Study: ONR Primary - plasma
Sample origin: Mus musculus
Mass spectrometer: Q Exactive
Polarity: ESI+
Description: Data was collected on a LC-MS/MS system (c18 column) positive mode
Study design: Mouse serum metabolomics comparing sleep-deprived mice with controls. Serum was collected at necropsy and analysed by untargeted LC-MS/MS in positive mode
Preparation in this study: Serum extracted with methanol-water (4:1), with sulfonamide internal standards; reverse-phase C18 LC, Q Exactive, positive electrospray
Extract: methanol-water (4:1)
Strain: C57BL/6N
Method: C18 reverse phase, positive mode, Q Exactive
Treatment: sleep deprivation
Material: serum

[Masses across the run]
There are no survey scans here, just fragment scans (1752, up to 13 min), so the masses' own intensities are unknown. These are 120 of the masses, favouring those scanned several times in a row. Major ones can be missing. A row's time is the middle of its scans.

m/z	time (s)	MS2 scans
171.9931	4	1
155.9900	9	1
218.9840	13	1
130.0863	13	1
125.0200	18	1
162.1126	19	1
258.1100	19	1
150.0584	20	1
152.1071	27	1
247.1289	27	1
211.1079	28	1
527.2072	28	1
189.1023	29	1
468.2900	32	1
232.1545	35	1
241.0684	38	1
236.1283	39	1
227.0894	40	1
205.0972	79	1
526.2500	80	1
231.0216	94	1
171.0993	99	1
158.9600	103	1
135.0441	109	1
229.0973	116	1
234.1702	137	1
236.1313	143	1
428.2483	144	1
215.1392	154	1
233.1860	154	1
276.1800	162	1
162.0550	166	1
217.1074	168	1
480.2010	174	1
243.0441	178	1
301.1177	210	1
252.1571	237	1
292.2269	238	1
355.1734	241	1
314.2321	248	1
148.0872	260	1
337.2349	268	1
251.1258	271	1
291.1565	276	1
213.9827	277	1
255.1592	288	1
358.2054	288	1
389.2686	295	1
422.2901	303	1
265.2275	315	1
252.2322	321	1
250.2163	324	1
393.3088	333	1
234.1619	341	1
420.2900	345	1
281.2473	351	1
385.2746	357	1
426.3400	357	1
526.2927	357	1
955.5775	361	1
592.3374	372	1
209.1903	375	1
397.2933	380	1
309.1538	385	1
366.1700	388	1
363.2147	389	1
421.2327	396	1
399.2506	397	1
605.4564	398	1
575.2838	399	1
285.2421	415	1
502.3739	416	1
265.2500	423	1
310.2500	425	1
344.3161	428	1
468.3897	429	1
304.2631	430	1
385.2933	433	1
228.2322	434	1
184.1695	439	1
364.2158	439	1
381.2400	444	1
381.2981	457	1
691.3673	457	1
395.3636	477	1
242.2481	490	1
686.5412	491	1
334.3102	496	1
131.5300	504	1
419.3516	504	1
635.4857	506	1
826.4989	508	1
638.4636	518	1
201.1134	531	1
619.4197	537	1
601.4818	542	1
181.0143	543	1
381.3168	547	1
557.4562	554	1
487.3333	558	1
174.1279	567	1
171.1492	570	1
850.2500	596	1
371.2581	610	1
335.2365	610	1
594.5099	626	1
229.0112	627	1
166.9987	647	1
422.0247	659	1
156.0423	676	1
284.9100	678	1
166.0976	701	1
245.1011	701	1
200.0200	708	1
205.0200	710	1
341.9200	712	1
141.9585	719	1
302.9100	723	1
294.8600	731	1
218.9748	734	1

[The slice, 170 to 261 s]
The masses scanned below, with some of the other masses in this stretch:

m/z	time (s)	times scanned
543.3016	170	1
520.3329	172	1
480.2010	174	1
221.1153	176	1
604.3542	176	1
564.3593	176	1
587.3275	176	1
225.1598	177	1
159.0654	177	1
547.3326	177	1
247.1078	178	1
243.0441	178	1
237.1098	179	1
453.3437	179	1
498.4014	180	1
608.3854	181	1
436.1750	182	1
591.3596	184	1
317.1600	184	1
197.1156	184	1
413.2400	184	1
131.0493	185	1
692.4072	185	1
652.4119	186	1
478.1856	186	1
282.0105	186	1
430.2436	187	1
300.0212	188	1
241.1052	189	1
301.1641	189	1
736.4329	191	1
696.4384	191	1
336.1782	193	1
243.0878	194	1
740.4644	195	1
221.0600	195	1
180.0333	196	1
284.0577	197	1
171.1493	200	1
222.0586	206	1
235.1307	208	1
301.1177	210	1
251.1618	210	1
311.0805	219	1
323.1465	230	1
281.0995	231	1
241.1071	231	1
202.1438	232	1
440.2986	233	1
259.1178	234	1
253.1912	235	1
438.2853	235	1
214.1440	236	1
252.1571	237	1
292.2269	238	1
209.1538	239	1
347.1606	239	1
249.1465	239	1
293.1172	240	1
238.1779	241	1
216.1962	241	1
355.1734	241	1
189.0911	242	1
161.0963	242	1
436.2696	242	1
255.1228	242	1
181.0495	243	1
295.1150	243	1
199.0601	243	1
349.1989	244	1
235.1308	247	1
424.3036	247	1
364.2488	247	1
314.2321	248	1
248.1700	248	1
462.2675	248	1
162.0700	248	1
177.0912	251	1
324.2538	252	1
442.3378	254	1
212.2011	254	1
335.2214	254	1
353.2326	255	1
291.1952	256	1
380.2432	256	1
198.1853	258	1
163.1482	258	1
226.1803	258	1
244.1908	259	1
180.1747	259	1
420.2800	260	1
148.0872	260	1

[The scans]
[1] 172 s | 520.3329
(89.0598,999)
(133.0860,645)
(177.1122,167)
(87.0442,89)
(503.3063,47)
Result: undecaethylene glycol, C22H46O12, [M+NH4]+, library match (level 2). SMILES OCCOCCOCCOCCOCCOCCOCCOCCOCCOCCOCCO.
Peaks: 87.0442 C4H7O2+ | 89.0598 C4H9O2+ from *CCOCCO | 133.0860 C6H13O3+ from *CCOCCOCCO | 177.1122 C8H17O4+ from *CCOCCOCCOCCO | 503.3063 C22H47O12+ loss of NH3

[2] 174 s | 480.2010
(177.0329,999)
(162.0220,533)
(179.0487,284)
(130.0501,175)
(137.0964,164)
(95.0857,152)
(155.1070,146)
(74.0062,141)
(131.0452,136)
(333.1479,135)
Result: Ion C19H34N3O9S+, likely [M+H]+ of C19H33N3O9S; structure open. (p = 0.84).
Chance of each structure for C19H33N3O9S [M+H]+: CCCCCC(O)C(CC(=O)O)SCC(NC(=O)CCC(N)C(=O)O)C(=O)NCC(=O)O (in silico), p=18% | other, p=82%
Peaks: 74.0062 C2H4NS+ | 95.0857 C7H11+ | 130.0501 C5H8NO3+ | 131.0452 C4H7N2O3+ | 137.0964 C9H13O+ | 155.1070 C9H15O2+ | 162.0220 C5H8NO3S+ | 333.1479 C14H25N2O5S+

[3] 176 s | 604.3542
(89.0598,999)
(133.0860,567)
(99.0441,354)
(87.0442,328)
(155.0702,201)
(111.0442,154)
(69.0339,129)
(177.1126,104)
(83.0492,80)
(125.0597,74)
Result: Ion C26H54NO14+, likely [M+NH4]+ of C26H50O14; structure open. (p = 0.96).
Peaks: 69.0339 C4H5O+ | 83.0492 C5H7O+ | 87.0442 C4H7O2+ | 89.0598 C4H9O2+ | 99.0441 C5H7O2+ | 111.0442 C6H7O2+ | 125.0597 C7H9O2+ | 133.0860 C6H13O3+ | 155.0702 C8H11O3+ | 177.1126 C8H17O4+

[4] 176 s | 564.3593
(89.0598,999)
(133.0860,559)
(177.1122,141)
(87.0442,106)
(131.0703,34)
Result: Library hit: dodecaethylene glycol; C24H50O13; [M+NH4]+; OCCOCCOCCOCCOCCOCCOCCOCCOCCOCCOCCOCCO.
Peaks: 87.0442 C4H7O2+ | 89.0598 C4H9O2+ from *CCOCCO | 131.0703 C6H11O3+ | 133.0860 C6H13O3+ from *CCOCCOCCO | 177.1122 C8H17O4+ from *CCOCCOCCOCCO

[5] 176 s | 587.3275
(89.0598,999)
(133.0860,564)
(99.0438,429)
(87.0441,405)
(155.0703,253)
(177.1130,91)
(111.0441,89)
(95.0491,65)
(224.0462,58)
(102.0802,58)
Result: Comes out with scan 3, and the two masses fit one molecule, C26H50O14, as [M+NH4]+ there and [M+H]+ here. The ion is then C26H51O14+.
Peaks: 87.0441 C4H7O2+ | 89.0598 C4H9O2+ | 95.0491 C6H7O+ | 99.0438 C5H7O2+ | 111.0441 C6H7O2+ | 133.0860 C6H13O3+ | 155.0703 C8H11O3+ | 177.1130 C8H17O4+

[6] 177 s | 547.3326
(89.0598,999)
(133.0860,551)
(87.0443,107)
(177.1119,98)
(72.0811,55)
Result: Appears at about the same time as scan 4, and the two masses fit one molecule, C24H50O13, as [M+NH4]+ there and [M+H]+ here. [M+H]+ of C24H50O13, probably dodecaethylene glycol, OCCOCCOCCOCCOCCOCCOCCOCCOCCOCCOCCOCCO. (p = 0.84). Class: Organooxygen compounds.
Chance of each structure for C24H50O13 [M+H]+: dodecaethylene glycol, OCCOCCOCCOCCOCCOCCOCCOCCOCCOCCOCCOCCO, p=84% | other, p=16%
Peaks: 87.0443 C4H7O2+ | 89.0598 C4H9O2+ from *CCOCCO | 133.0860 C6H13O3+ from *CCOCCOCCO | 177.1119 C8H17O4+ from *CCOCCOCCOCCO

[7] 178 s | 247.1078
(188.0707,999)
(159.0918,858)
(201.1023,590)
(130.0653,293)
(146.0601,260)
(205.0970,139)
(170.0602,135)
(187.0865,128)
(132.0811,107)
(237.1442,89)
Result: N-Acetyltryptophan, C13H14N2O3, [M+H]+, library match (level 2). SMILES OC(C)=NC(Cc1c[nH]c2ccccc12)C(=O)O.
Peaks: 130.0653 C9H8N+ indolylmethyl (quinolinium) | 132.0811 C9H10N+ from *Cc1c[nH]c2ccccc12 | 146.0601 C9H8NO+ | 159.0918 C10H11N2+ tryptophan immonium | 170.0602 C11H8NO+ loss of C2H7NO2 | 187.0865 C11H11N2O+ loss of C2H4O2 | 188.0707 C11H10NO2+ from *C(Cc1c[nH]c2ccccc12)C(=O)O | 201.1023 C12H13N2O+ loss of CH2O2 | 205.0970 C11H13N2O2+ loss of C2H2O

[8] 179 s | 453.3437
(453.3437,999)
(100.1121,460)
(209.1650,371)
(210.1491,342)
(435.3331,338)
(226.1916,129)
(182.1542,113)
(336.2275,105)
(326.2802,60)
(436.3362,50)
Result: Composition C24H45N4O4+; not identified further. (p = 1.00).
Peaks: 100.1121 C6H14N+ | 182.1542 C11H20NO+ | 209.1650 C12H21N2O+ | 210.1491 C12H20NO2+ | 226.1916 C12H24N3O+ | 326.2802 C18H36N3O2+ | 336.2275 C18H30N3O3+ | 435.3331 C24H43N4O3+ loss of H2O | 453.3437 precursor

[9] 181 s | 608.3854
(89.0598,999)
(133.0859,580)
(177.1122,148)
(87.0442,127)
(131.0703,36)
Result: Tentative: HO-PEG13-OH (C26H54O14, [M+NH4]+), OCCOCCOCCOCCOCCOCCOCCOCCOCCOCCOCCOCCOCCO, or a close isomer.
Peaks: 87.0442 C4H7O2+ | 89.0598 C4H9O2+ | 133.0859 C6H13O3+ | 177.1122 C8H17O4+

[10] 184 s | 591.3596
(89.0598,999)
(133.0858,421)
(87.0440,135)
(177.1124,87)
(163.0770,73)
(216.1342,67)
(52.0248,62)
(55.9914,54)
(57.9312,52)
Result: Comes out with scan 9, and together they fit one molecule, C26H54O14, as [M+NH4]+ there and [M+H]+ here. C26H54O14, seen as [M+H]+; assigned to HO-PEG13-OH, OCCOCCOCCOCCOCCOCCOCCOCCOCCOCCOCCOCCOCCO. (p = 0.95).
Chance of each structure for C26H54O14 [M+H]+: HO-PEG13-OH, OCCOCCOCCOCCOCCOCCOCCOCCOCCOCCOCCOCCOCCO, p=95% | other, p=5%
Peaks: 87.0440 C4H7O2+ | 89.0598 C4H9O2+ from *CCOCCO | 133.0858 C6H13O3+ from *CCOCCOCCO | 177.1124 C8H17O4+ from *CCOCCOCCOCCO

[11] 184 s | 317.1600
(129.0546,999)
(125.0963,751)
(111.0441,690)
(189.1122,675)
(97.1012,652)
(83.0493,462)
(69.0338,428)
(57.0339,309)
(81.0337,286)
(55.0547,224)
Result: Composition C15H25O7+; not identified further. (p = 0.99).
Peaks: 55.0547 C4H7+ | 57.0339 C3H5O+ | 69.0338 C4H5O+ | 81.0337 C5H5O+ | 83.0493 C5H7O+ | 97.1012 C7H13+ | 111.0441 C6H7O2+ | 125.0963 C8H13O+ | 129.0546 C6H9O3+ | 189.1122 C9H17O4+

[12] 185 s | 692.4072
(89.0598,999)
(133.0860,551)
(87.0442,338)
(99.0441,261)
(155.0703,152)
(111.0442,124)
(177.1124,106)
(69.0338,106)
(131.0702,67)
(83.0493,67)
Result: Ion C30H62NO16+, likely [M+NH4]+ of C30H58O16; structure open. (p = 0.97).
Peaks: 69.0338 C4H5O+ | 83.0493 C5H7O+ | 87.0442 C4H7O2+ | 89.0598 C4H9O2+ | 99.0441 C5H7O2+ | 111.0442 C6H7O2+ | 131.0702 C6H11O3+ | 133.0860 C6H13O3+ | 155.0703 C8H11O3+ | 177.1124 C8H17O4+

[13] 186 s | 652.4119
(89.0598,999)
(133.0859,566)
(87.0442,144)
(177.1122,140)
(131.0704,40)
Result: Level 3: C28H58O15 | [M+NH4]+ | HO-PEG14-OH or isomer | OCCOCCOCCOCCOCCOCCOCCOCCOCCOCCOCCOCCOCCOCCO.
Peaks: 87.0442 C4H7O2+ | 89.0598 C4H9O2+ | 131.0704 C6H11O3+ | 133.0859 C6H13O3+ | 177.1122 C8H17O4+

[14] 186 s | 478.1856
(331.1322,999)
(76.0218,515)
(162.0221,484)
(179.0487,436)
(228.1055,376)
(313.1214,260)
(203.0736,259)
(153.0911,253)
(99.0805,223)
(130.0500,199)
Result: Ion C19H32N3O9S+, likely [M+H]+ of C19H31N3O9S; structure open. (p = 0.98).
Chance of each structure for C19H31N3O9S [M+H]+: CCCCCC(=O)C(CC(=O)O)SCC(NC(=O)CCC(N)C(=O)O)C(=O)NCC(=O)O (in silico), p=5% | NC(CCC(=O)NC(CSC1CC(=O)OC1CCCCCO)C(=O)NCC(=O)O)C(=O)O (in silico), p=4% | CCCCCC(=O)CC(SCC(NC(=O)CCC(N)C(=O)O)C(=O)NCC(=O)O)C(=O)O (in silico), p=3% | other, p=88%
Peaks: 76.0218 C2H6NS+ | 99.0805 C6H11O+ | 130.0500 C5H8NO3+ | 153.0911 C9H13O2+ | 162.0221 C5H8NO3S+ | 203.0736 C9H15O3S+ | 228.1055 C11H18NO2S+ | 313.1214 C14H21N2O4S+ | 331.1322 C14H23N2O5S+

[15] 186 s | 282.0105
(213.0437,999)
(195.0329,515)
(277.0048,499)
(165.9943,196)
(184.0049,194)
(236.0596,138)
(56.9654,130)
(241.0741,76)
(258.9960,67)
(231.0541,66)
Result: Likely calcium adduct ion: CaC10H12NO4S+. (p = 0.63)

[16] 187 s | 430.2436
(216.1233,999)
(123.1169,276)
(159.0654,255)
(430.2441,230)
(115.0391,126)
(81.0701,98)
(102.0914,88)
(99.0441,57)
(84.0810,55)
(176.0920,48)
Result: Composition C21H36NO8+; not identified further. (p = 0.99).
Peaks: 81.0701 C6H9+ | 84.0810 C5H10N+ | 99.0441 C5H7O2+ | 102.0914 C5H12NO+ | 115.0391 C5H7O3+ | 123.1169 C9H15+ | 159.0654 C7H11O4+ | 176.0920 C7H14NO4+ | 216.1233 C10H18NO4+ | 430.2441 precursor

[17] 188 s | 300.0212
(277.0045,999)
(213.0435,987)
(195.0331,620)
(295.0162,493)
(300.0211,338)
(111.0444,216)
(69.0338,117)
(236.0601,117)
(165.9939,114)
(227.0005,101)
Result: Low-mass fragments fit 69.0338 C4H5O+.

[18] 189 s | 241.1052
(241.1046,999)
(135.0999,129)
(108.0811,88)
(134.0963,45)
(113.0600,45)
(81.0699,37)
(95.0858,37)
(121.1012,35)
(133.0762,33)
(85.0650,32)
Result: Low-mass fragments fit 134.0963 C9H12N+, 133.0762 C8H9N2+, 121.1012 C9H13+, 113.0600 C6H9O2+, 108.0811 C7H10N+, 95.0858 C7H11+, 85.0650 C5H9O+, 81.0699 C6H9+.

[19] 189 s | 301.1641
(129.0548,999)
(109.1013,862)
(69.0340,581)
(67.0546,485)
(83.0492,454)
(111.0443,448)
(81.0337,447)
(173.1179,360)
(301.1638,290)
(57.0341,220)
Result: Composition C15H25O6+; not identified further. (p = 0.97).
Peaks: 57.0341 C3H5O+ | 67.0546 C5H7+ | 69.0340 C4H5O+ | 81.0337 C5H5O+ | 83.0492 C5H7O+ | 109.1013 C8H13+ | 111.0443 C6H7O2+ | 129.0548 C6H9O3+ | 173.1179 C9H17O3+ | 301.1638 precursor

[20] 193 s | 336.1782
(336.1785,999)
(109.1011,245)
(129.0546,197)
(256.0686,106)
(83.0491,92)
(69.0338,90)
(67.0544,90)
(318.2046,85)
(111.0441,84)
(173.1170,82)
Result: Low-mass fragments fit 173.1170 C9H17O3+, 129.0546 C6H9O3+, 111.0441 C6H7O2+, 109.1011 C8H13+, 83.0491 C5H7O+, 69.0338 C4H5O+, 67.0544 C5H7+.

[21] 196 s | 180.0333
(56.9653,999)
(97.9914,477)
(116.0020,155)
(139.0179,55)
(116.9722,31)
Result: Likely calcium adduct ion: CaC7H10NO2+. (p = 0.52)

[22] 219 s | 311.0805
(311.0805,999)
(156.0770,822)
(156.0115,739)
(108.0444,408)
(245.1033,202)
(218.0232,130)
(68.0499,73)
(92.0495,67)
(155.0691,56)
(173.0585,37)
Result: Level 2: Sulfadimethoxine | C12H14N4O4S | [M+H]+ | COc1cc(NS(=O)(=O)c2ccc(N)cc2)nc(OC)n1.
Peaks: 92.0495 C6H6N+ from *c1ccc(N)cc1 | 108.0444 C6H6NO+ | 156.0115 C6H6NO2S+ from *S(=O)(=O)c1ccc(N)cc1 | 156.0770 C6H10N3O2+ from *Nc1cc(OC)nc(OC)n1 | 218.0232 C6H8N3O4S+ from *S(=O)(=O)Nc1cc(OC)nc(OC)n1 | 245.1033 C12H13N4O2+ loss of H2O2S | 311.0805 precursor

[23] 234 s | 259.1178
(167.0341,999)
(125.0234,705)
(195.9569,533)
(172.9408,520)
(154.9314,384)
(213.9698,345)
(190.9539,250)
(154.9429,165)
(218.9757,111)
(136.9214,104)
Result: Tentative composition C12H19O6+. This ion alone may not settle the call. Much of the strong signal is not assigned to this ion.

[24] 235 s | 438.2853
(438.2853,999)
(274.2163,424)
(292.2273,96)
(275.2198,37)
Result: Tentative composition C24H40NO6+. (p = 0.57).
Peaks: 274.2163 C18H28NO+ | 292.2273 C18H30NO2+ | 438.2853 precursor

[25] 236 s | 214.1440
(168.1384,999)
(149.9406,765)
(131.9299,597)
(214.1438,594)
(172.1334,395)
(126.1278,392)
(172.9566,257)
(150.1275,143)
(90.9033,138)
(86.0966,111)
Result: Ion C11H20NO3+, likely [M+H]+ of C11H19NO3; structure open. (p = 0.95). Class: Carboxylic acids and derivatives.
Chance of each structure for C11H19NO3 [M+H]+: 4-methyl-2-[[(Z)-4-oxopent-2-en-2-yl]amino]pentanoic acid, CC(=O)C=C(C)NC(CC(C)C)C(=O)O, p=30% | other, p=70%
Peaks: 86.0966 C5H12N+ | 126.1278 C8H16N+ loss of C3H4O3 | 150.1275 C10H16N+ loss of CH2O2 + H2O | 168.1384 C10H18NO+ loss of CH2O2 | 172.1334 C9H18NO2+ loss of C2H2O | 214.1438 precursor

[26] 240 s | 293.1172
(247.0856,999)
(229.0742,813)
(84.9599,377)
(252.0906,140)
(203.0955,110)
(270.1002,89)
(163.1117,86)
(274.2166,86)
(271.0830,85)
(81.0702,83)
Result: Low-mass fragments fit 81.0702 C6H9+.

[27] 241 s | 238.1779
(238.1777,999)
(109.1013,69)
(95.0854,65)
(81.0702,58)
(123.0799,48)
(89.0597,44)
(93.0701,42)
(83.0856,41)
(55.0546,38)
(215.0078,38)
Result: Composition C12H25NNaO2+; not identified further. This ion alone may not settle the call. (p = 0.98).
Peaks: 55.0546 C4H7+ | 81.0702 C6H9+ | 83.0856 C6H11+ | 93.0701 C7H9+ | 95.0854 C7H11+ | 109.1013 C8H13+ | 123.0799 C8H11O+ | 238.1777 precursor

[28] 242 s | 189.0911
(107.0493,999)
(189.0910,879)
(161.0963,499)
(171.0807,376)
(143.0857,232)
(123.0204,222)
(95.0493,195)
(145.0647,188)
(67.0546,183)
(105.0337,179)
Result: Composition C12H13O2+; not identified further. (p = 1.00).
Peaks: 67.0546 C5H7+ | 95.0493 C6H7O+ loss of C6H6O | 105.0337 C7H5O+ loss of C5H8O | 107.0493 C7H7O+ loss of C5H6O | 143.0857 C11H11+ loss of CH2O2 | 145.0647 C10H9O+ loss of C2H4O | 161.0963 C11H13O+ loss of CO | 171.0807 C12H11O+ loss of H2O | 189.0910 precursor

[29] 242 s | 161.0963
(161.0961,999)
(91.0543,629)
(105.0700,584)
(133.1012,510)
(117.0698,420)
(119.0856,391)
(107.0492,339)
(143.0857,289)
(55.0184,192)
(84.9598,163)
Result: Composition C11H13O+; not identified further. (p = 1.00).
Peaks: 55.0184 C3H3O+ | 91.0543 C7H7+ loss of C4H6O | 105.0700 C8H9+ loss of C3H4O | 107.0492 C7H7O+ loss of C4H6 | 117.0698 C9H9+ loss of C2H4O | 119.0856 C9H11+ loss of C2H2O | 133.1012 C10H13+ loss of CO | 143.0857 C11H11+ loss of H2O | 161.0961 precursor

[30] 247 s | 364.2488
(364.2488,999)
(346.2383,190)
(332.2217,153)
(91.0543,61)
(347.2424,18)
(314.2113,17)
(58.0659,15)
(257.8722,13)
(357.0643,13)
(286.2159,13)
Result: Ion C21H34NO4+, likely [M+H]+ of C21H33NO4; structure open. (p = 0.93).
Chance of each structure for C21H33NO4 [M+H]+: CCN1CC2CCC(OC)C34C2CC(C13)C1(O)CC(O)C2CC4C1C2O (in silico), p=6% | COC1CC2(O)C3CC4C5(C)CCC(O)C4(C4CC1C(O)C42)C3N(C)C5 (in silico), p=5% | other, p=89%
Peaks: 58.0659 C3H8N+ | 91.0543 C7H7+ | 286.2159 C19H28NO+ loss of C2H6O3 | 314.2113 C20H28NO2+ | 332.2217 C20H30NO3+ loss of CH4O | 346.2383 C21H32NO3+ loss of H2O | 364.2488 precursor

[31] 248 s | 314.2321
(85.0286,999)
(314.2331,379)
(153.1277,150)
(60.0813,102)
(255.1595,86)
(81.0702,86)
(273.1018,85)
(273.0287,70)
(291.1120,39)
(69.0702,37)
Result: Fragments are those of a acylcarnitine. Mass fits CAR 10:1, C17H31NO4, as [M+H]+.
Peaks: 60.0813 C3H10N+ | 81.0702 C6H9+ | 85.0286 C4H5O2+ | 153.1277 C10H17O+ | 255.1595 C14H23O4+ loss of C3H9N | 314.2331 precursor

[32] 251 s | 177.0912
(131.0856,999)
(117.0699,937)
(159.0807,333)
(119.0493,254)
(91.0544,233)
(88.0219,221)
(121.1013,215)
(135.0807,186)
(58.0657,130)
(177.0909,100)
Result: Composition C11H13O2+; not identified further. (p = 1.00).
Peaks: 91.0544 C7H7+ loss of C4H6O2 | 117.0699 C9H9+ loss of C2H4O2 | 119.0493 C8H7O+ loss of C3H6O | 121.1013 C9H13+ loss of C2O2 | 131.0856 C10H11+ loss of CH2O2 | 135.0807 C9H11O+ loss of C2H2O | 159.0807 C11H11O+ loss of H2O | 177.0909 precursor

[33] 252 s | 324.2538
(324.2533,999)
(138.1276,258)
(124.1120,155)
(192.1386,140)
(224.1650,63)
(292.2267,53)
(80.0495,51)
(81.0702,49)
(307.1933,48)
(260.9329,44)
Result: Composition C19H34NO3+; not identified further. (p = 0.97).
Chance of each structure for C19H33NO3 [M+H]+: CCCC1OC(=O)C=C(N2CCCC2C(CC)(CC)OC)C1C, p=9% | CCC(O)C(C)=CCC(C)C=C1CN2CCCC2C(C)(O)C1O, p=8% | CCC(CC)(OC)C1CCCN1C1=CC(=O)OC(C(C)C)C1C, p=7% | other, p=76%
Peaks: 80.0495 C5H6N+ | 81.0702 C6H9+ | 124.1120 C8H14N+ | 138.1276 C9H16N+ | 192.1386 C12H18NO+ | 224.1650 C13H22NO2+ | 292.2267 C18H30NO2+ loss of CH4O | 324.2533 precursor

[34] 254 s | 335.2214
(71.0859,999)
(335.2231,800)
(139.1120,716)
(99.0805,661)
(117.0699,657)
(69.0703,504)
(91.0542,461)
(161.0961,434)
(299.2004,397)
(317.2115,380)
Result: Composition C20H31O4+; not identified further. (p = 1.00).
Chance of each structure for C20H32O5 [M+H-H2O]+: 15-keto-PGF2alpha (LMFA03010026), CCCCCC(=O)C=CC1C(O)CC(O)C1CC=CCCCC(=O)O, p=21% | other, p=79%
Peaks: 69.0703 C5H9+ | 71.0859 C5H11+ | 91.0542 C7H7+ | 99.0805 C6H11O+ | 117.0699 C9H9+ | 139.1120 C9H15O+ | 161.0961 C11H13O+ | 299.2004 C20H27O2+ loss of 2 H2O | 317.2115 C20H29O3+ loss of H2O | 335.2231 precursor

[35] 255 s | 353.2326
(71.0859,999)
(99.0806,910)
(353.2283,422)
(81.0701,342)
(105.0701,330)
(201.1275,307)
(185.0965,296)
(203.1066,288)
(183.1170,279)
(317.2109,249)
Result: Composition C20H33O5+; not identified further. (p = 1.00).
Peaks: 71.0859 C5H11+ | 81.0701 C6H9+ | 99.0806 C6H11O+ | 105.0701 C8H9+ | 183.1170 C14H15+ | 185.0965 C13H13O+ | 317.2109 C20H29O3+ loss of 2 H2O | 353.2283 precursor

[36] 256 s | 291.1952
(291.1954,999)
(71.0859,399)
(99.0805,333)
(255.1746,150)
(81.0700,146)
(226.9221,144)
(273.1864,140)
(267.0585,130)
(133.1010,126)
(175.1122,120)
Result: Composition C18H27O3+; not identified further. (p = 0.99).
Peaks: 71.0859 C5H11+ | 81.0700 C6H9+ | 99.0805 C6H11O+ | 133.1010 C10H13+ | 175.1122 C12H15O+ | 255.1746 C18H23O+ loss of 2 H2O | 291.1954 precursor

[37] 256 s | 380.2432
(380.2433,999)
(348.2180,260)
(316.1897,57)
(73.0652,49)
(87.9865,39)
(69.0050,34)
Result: Composition C21H34NO5+; not identified further. (p = 0.96).
Chance of each structure for C21H33NO5 [M+H]+: COC1CC2CC3OCOC3CC2C2C1C1CCC3OCOC3C1CN2C, p=7% | COC1CC2OCOC2C2CN(C)C3C4CC5OCOC5CC4CCC3C12, p=5% | other, p=88%
Peaks: 73.0652 C4H9O+ | 348.2180 C20H30NO4+ loss of CH4O | 380.2433 precursor

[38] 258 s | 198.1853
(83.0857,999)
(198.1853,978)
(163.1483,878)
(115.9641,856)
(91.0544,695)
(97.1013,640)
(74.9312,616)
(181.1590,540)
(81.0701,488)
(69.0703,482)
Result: Composition C12H24NO+; not identified further. (p = 1.00).
Peaks: 69.0703 C5H9+ | 81.0701 C6H9+ | 83.0857 C6H11+ | 91.0544 C7H7+ | 97.1013 C7H13+ | 163.1483 C12H19+ loss of H2O + NH3 | 181.1590 C12H21O+ loss of NH3 | 198.1853 precursor

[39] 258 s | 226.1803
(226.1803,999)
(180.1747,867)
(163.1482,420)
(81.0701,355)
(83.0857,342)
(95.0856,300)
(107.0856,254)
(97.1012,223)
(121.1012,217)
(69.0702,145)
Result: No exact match. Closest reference: FA 13:1;O2 ([M+H-H2O]+ 227.1642), shifted by -0.9840 (+HN -O). 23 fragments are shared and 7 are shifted. That gives C13H24NO2+. Probably O replaced by NH (such as acid to amide); the site is not known. The link is tentative.
Peaks: 69.0702 C5H9+ | 81.0701 C6H9+ | 83.0857 C6H11+ | 95.0856 C7H11+ | 97.1012 C7H13+ | 107.0856 C8H11+ | 121.1012 C9H13+ | 163.1482 C12H19+ loss of CH5NO2 | 180.1747 C12H22N+ loss of CH2O2 | 226.1803 precursor

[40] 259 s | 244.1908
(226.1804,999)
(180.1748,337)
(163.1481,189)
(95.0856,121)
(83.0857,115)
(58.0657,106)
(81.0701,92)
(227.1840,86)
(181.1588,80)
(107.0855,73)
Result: Ion C13H26NO3+, likely [M+H]+ of C13H25NO3; structure open. (p = 0.98). Class: Fatty Acyls.
Chance of each structure for C13H25NO3 [M+H]+: 13-amino-13-oxotridecanoic acid, NC(=O)CCCCCCCCCCCC(=O)O (in silico), p=21% | other, p=79%
Peaks: 58.0657 C3H8N+ | 81.0701 C6H9+ | 83.0857 C6H11+ | 95.0856 C7H11+ | 107.0855 C8H11+ | 163.1481 C12H19+ | 180.1748 C12H22N+ loss of CH2O2 + H2O | 181.1588 C12H21O+ loss of CH5NO2 | 226.1804 C13H24NO2+ loss of H2O

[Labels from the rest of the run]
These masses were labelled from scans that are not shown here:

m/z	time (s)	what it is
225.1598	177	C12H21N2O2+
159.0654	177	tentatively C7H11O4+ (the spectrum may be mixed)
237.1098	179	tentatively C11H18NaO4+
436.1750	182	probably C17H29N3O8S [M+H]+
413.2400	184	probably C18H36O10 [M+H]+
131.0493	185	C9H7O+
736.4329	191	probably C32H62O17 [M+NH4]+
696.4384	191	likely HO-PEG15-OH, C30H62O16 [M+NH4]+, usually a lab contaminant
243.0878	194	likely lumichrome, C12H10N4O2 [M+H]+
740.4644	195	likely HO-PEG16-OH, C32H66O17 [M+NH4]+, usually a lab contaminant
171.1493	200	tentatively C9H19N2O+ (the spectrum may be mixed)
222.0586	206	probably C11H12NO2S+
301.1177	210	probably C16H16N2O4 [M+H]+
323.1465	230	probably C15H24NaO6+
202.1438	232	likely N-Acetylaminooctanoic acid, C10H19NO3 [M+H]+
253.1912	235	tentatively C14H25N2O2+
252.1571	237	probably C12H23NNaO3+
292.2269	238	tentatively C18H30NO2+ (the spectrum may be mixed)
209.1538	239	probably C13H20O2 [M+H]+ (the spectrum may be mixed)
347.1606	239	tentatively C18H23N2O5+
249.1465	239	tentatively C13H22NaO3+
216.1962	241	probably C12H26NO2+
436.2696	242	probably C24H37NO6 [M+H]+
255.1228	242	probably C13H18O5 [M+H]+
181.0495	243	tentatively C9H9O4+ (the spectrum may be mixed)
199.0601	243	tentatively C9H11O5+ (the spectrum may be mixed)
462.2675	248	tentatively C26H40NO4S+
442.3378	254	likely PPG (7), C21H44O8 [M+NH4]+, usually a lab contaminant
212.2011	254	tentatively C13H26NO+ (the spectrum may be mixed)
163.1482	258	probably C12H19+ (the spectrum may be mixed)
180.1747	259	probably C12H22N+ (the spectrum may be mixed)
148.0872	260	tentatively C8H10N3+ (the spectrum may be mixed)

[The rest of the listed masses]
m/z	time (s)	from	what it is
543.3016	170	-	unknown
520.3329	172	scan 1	putatively undecaethylene glycol, C22H46O12 [M+NH4]+, usually a lab contaminant
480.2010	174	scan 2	probably C19H33N3O9S [M+H]+
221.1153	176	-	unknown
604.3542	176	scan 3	probably C26H50O14 [M+NH4]+
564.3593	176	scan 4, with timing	probably [M+NH4]+ of the molecule that gives 547.3326 (likely dodecaethylene glycol), usually a lab contaminant
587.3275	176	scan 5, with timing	probably [M+H]+ of the molecule that gives 604.3542 (C26H50O14)
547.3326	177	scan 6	likely dodecaethylene glycol, C24H50O13 [M+H]+, usually a lab contaminant
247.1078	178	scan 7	putatively N-Acetyltryptophan, C13H14N2O3 [M+H]+
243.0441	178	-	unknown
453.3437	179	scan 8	C24H45N4O4+
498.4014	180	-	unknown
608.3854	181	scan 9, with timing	probably [M+NH4]+ of the molecule that gives 591.3596 (HO-PEG13-OH), usually a lab contaminant
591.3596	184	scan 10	HO-PEG13-OH, C26H54O14 [M+H]+, usually a lab contaminant
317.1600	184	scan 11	C15H25O7+
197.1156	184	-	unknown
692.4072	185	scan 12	probably C30H58O16 [M+NH4]+
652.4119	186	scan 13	tentatively HO-PEG14-OH or an isomer, C28H58O15 [M+NH4]+, usually a lab contaminant
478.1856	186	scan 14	probably C19H31N3O9S [M+H]+
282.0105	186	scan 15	probably a calcium adduct ion
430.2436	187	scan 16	C21H36NO8+
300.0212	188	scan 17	unknown
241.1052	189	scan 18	unknown
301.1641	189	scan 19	C15H25O6+
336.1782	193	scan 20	unknown
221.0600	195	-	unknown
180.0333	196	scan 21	probably a calcium adduct ion
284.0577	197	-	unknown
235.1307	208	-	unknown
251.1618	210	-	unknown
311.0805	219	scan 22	putatively Sulfadimethoxine, C12H14N4O4S [M+H]+, often an added standard
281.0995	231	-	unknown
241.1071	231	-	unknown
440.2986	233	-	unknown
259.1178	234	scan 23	tentatively C12H19O6+ (the spectrum may be mixed)
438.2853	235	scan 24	tentatively C24H40NO6+
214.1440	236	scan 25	probably C11H19NO3 [M+H]+
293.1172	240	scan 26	unknown
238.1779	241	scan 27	probably C12H25NNaO2+
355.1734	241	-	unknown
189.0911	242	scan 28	C12H13O2+
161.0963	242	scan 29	C11H13O+
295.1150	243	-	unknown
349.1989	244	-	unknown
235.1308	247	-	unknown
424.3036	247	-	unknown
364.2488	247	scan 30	probably C21H33NO4 [M+H]+
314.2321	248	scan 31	CAR 10:1, C17H31NO4 [M+H]+
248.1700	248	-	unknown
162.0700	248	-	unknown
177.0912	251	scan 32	C11H13O2+
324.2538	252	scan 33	C19H34NO3+
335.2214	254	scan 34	C20H31O4+
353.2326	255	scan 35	C20H33O5+
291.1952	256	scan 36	C18H27O3+
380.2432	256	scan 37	C21H34NO5+
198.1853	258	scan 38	C12H24NO+
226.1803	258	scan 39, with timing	probably [M+H-H2O]+ of the molecule that gives 244.1908 (C13H25NO3)
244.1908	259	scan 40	probably C13H25NO3 [M+H]+
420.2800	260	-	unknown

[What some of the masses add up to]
- At 176 s, 2 masses probably come from one molecule, C26H50O14: 604.3542 [M+NH4]+ and 587.3275 [M+H]+.
- At 177 s, 2 masses probably come from one molecule, likely dodecaethylene glycol (C24H50O13), usually a lab contaminant: 547.3326 [M+H]+ and 564.3593 [M+NH4]+.
- At 184 s, 2 masses probably come from one molecule, HO-PEG13-OH (C26H54O14), usually a lab contaminant: 591.3596 [M+H]+ and 608.3854 [M+NH4]+.
- At 259 s, 2 masses probably come from one molecule, C13H25NO3: 244.1908 [M+H]+ and 226.1803 [M+H-H2O]+.